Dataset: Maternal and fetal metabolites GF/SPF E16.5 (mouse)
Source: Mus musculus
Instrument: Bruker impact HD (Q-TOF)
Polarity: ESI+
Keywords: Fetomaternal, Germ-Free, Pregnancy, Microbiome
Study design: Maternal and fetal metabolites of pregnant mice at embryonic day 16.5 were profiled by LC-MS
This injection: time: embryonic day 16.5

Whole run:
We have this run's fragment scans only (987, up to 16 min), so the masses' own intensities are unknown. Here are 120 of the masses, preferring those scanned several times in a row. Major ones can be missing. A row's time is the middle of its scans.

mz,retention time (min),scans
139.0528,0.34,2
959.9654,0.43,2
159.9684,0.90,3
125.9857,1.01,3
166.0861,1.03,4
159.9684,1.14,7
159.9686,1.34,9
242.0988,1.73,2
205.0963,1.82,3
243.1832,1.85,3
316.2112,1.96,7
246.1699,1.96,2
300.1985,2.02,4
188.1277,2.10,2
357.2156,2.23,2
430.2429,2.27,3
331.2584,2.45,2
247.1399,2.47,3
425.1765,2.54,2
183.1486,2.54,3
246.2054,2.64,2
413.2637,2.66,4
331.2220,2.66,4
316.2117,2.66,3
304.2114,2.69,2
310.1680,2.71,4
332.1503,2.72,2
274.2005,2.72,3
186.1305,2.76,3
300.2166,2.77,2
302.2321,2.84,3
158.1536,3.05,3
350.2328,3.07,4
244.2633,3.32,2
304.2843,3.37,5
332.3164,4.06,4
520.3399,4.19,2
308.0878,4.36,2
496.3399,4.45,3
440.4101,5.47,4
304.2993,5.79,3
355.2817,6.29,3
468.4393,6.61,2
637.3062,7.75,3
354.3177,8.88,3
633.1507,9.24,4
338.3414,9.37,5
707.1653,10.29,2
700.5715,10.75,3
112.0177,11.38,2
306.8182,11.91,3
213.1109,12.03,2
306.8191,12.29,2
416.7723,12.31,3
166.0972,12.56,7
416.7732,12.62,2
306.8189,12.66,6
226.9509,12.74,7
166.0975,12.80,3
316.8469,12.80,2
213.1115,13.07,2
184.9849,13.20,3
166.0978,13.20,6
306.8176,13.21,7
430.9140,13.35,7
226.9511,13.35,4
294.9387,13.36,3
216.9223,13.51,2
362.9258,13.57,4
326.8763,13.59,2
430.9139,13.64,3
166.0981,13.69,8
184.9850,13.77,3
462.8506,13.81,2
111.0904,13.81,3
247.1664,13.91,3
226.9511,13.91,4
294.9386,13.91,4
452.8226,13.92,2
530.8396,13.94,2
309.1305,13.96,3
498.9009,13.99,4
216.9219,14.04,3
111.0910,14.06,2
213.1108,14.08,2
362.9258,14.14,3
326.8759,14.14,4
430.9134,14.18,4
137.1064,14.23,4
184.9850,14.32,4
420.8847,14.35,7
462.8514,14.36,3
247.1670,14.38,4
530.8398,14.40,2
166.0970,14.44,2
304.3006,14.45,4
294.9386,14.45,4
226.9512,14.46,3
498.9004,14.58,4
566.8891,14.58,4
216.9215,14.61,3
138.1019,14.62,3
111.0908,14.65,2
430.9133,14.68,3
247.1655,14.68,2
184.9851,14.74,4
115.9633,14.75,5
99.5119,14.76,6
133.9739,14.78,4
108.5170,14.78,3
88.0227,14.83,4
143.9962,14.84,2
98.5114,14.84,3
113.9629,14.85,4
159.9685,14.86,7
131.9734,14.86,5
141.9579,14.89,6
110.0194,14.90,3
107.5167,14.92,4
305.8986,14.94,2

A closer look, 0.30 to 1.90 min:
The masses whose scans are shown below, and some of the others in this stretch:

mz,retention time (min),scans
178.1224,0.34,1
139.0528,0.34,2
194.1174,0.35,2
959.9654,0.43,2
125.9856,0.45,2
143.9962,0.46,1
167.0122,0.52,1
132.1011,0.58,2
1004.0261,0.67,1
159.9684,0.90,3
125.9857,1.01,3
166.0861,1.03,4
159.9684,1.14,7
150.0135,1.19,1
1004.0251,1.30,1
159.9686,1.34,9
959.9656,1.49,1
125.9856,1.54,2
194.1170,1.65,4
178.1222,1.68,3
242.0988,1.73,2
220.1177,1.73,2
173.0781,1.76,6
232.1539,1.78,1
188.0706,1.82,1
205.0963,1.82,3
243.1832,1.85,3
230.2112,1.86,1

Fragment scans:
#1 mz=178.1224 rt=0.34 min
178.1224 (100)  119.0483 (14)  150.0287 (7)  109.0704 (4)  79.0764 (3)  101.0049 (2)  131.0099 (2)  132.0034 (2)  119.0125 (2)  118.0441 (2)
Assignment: Tentative composition C11H16NO+.

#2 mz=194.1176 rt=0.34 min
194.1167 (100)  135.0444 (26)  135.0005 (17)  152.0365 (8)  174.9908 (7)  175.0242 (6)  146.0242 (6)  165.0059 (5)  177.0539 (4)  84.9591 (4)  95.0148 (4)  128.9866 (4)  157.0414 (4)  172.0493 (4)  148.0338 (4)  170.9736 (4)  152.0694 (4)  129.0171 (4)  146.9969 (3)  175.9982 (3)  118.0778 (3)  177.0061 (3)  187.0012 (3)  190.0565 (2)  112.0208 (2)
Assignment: Likely formula C11H15NO2 ([M+H]+, ion C11H16NO2+).

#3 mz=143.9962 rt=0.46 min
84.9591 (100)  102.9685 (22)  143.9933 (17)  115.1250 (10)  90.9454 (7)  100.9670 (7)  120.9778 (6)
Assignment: Reads as inorganic or metal-containing ion. Estimated probability 0.80.

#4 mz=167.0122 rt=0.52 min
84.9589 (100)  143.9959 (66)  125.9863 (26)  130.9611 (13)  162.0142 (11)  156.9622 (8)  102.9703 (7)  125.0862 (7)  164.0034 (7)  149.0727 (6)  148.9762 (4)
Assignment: Reads as inorganic or metal-containing ion. Estimated probability 0.80.

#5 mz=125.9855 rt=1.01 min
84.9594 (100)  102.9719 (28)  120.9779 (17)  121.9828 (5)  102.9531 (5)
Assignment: Probably not a sample metabolite as such: calcium adduct ion, CaC3H4NO2+. Estimated probability 0.65.

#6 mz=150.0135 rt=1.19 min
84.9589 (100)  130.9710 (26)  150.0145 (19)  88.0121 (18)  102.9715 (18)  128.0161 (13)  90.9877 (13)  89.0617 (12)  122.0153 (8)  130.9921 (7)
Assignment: Reads as inorganic or metal-containing ion. Estimated probability 0.80.

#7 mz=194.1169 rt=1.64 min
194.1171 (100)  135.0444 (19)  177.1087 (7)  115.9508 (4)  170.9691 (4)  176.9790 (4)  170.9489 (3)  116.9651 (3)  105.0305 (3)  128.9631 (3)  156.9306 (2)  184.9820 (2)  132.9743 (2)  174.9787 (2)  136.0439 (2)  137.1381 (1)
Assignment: Tentative composition C11H16NO2+.

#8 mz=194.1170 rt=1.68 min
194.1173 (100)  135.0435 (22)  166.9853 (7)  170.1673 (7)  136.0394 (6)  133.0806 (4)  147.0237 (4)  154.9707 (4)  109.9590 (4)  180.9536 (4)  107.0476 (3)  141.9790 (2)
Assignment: Likely formula C11H15NO2 ([M+H]+, ion C11H16NO2+).

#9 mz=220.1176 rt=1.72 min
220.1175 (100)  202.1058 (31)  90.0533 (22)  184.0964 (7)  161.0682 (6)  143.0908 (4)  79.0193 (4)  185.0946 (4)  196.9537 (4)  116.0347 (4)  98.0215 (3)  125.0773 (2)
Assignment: [M+H]+ of C9H17NO5, probably pantothenic acid, CC(C)(CO)C(O)C(=O)NCCC(=O)O. Estimated probability 0.87. Class: Organooxygen compounds. A better scan would help confirm this.
Ranked candidates for C9H17NO5 [M+H]+:
- pantothenic acid, CC(C)(CO)C(O)C(=O)NCCC(=O)O (0.87)
- not listed (0.13)
Peak assignments:
- 220.1175: precursor
- 202.1058: C9H16NO4+
- 184.0964: C9H14NO3+
- 116.0347: C4H6NO3+ (*C(=O)NCCC(=O)O)

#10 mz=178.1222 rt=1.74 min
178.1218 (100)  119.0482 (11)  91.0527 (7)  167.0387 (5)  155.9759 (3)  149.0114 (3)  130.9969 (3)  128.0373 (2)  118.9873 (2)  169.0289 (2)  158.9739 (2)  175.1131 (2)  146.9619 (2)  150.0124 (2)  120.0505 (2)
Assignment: The ion is C11H16NO+.

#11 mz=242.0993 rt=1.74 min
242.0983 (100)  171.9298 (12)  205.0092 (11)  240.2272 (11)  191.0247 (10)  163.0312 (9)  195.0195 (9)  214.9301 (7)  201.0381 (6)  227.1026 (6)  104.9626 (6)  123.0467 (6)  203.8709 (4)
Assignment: Appears at about the same time as scan 9, and the two masses fit one molecule, C9H17NO5, as [M+H]+ there and [M+Na]+ here. The ion is then C9H17NNaO5+.

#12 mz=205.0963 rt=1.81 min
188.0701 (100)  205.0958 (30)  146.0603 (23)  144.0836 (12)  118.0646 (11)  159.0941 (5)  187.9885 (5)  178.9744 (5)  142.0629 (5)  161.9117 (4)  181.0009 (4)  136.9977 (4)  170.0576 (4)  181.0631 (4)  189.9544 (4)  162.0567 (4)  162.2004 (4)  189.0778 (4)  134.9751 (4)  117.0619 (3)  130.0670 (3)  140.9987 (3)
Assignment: [M+H]+ of C11H12N2O2; best candidate, uncertain: Tryptophan, NC(Cc1c[nH]c2ccccc12)C(=O)O. A better scan would help confirm this. Estimated probability 0.70.
Ranked candidates for C11H12N2O2 [M+H]+:
- Tryptophan, NC(Cc1c[nH]c2ccccc12)C(=O)O (0.70)
- 2-(1H-indol-3-ylmethylamino)acetic acid, O=C(O)CNCc1c[nH]c2ccccc12 (0.04)
- not listed (0.26)
Peak assignments:
- 205.0958: precursor
- 188.0701: C11H10NO2+
- 146.0603: C9H8NO+
- 118.0646: C8H8N+

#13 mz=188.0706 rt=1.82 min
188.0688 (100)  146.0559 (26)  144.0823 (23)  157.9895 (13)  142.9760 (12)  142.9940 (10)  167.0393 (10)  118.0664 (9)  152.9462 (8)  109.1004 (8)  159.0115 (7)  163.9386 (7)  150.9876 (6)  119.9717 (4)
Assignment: Elutes with scan 12, and together they fit one molecule, C11H12N2O2, as [M+H]+ there and [M+H-NH3]+ here. The ion is then C11H10NO2+.

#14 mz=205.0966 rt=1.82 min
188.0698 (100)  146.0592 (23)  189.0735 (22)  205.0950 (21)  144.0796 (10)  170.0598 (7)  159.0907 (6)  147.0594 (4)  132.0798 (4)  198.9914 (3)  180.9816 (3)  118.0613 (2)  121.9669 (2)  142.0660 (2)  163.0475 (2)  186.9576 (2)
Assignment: [M+H]+ of C11H12N2O2, probably Tryptophan, NC(Cc1c[nH]c2ccccc12)C(=O)O. Estimated probability 0.83. Class: Indoles and derivatives.
Ranked candidates for C11H12N2O2 [M+H]+:
- Tryptophan, NC(Cc1c[nH]c2ccccc12)C(=O)O (0.83)
- not listed (0.17)
Peak assignments:
- 205.0950: precursor
- 188.0698: C11H10NO2+
- 170.0598: C11H8NO+
- 159.0907: C10H11N2+ tryptophan immonium
- 146.0592: C9H8NO+
- 144.0796: C10H10N+
- 132.0798: C9H10N+ (*Cc1c[nH]c2ccccc12)

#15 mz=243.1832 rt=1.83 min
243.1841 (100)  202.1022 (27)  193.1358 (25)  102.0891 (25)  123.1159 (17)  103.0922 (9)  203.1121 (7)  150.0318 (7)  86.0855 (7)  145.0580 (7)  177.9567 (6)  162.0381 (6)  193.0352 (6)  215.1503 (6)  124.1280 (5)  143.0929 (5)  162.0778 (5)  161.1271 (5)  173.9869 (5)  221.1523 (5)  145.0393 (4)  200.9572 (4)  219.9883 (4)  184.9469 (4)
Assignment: Mass differences fit C2H4 to 215.1503. Formula: undetermined. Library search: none.

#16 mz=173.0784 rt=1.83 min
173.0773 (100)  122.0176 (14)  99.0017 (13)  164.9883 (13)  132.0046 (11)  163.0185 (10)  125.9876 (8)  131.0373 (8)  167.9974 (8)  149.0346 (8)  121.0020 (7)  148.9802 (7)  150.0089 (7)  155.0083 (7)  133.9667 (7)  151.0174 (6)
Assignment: Tentative composition C6H14NaO4+. This spectrum alone may not be enough to confirm it.

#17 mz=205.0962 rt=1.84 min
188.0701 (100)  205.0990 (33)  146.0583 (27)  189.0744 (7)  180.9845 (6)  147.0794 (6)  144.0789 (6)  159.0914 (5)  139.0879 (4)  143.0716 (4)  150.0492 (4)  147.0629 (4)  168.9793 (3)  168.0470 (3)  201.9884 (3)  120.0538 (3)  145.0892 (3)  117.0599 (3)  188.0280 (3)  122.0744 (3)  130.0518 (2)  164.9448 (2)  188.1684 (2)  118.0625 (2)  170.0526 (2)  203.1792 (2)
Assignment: [M+H]+ of C11H12N2O2; best candidate, uncertain: Tryptophan, NC(Cc1c[nH]c2ccccc12)C(=O)O. A better scan would help confirm this. Estimated probability 0.68.
Ranked candidates for C11H12N2O2 [M+H]+:
- Tryptophan, NC(Cc1c[nH]c2ccccc12)C(=O)O (0.68)
- 2-(1H-indol-3-ylmethylamino)acetic acid, O=C(O)CNCc1c[nH]c2ccccc12 (0.04)
- not listed (0.28)
Peak assignments:
- 188.0701: C11H10NO2+
- 159.0914: C10H11N2+
- 147.0794: C10H11O+

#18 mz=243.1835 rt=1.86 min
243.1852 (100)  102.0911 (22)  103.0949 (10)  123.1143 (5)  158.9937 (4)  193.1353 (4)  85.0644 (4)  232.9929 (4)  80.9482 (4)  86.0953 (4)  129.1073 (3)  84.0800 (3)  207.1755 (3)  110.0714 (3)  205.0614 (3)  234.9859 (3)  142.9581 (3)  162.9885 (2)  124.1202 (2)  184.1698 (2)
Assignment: Formula: undetermined. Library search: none.

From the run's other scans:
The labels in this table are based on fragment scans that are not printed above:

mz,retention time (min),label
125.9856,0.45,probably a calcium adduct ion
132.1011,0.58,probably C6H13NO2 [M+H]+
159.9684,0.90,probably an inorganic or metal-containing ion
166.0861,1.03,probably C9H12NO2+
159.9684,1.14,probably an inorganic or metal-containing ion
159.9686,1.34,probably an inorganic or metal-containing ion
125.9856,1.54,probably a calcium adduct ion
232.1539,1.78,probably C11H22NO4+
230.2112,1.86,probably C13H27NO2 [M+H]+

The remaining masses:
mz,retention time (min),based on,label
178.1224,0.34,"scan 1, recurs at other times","tentatively C11H16NO+ (perhaps background, or a peak's tail)"
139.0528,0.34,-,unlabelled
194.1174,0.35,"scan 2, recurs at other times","probably C11H15NO2 [M+H]+ (perhaps background, or a peak's tail)"
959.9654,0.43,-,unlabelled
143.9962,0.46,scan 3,probably an inorganic or metal-containing ion
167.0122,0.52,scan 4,probably an inorganic or metal-containing ion
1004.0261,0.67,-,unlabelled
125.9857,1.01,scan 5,probably a calcium adduct ion
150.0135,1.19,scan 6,probably an inorganic or metal-containing ion
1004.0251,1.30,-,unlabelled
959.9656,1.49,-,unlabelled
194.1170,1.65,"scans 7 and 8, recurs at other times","probably C11H15NO2 [M+H]+ (perhaps background, or a peak's tail)"
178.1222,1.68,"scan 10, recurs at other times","probably C11H16NO+ (perhaps background, or a peak's tail)"
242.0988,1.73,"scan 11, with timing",probably [M+Na]+ of the molecule that gives 220.1177 (likely pantothenic acid)
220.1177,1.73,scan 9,"likely pantothenic acid, C9H17NO5 [M+H]+"
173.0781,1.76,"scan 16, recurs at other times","tentatively C6H14NaO4+ (perhaps background, or a peak's tail)"
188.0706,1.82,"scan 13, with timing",probably [M+H-NH3]+ of the molecule that gives 205.0963 (likely Tryptophan)
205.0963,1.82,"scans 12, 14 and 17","likely Tryptophan, C11H12N2O2 [M+H]+"
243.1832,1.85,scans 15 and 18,unlabelled

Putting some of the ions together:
- At 1.73 min, 2 masses probably come from one molecule, likely pantothenic acid (C9H17NO5): 220.1177 [M+H]+ and 242.0988 [M+Na]+.
- At 1.82 min, 2 masses probably come from one molecule, likely Tryptophan (C11H12N2O2): 205.0963 [M+H]+ and 188.0706 [M+H-NH3]+.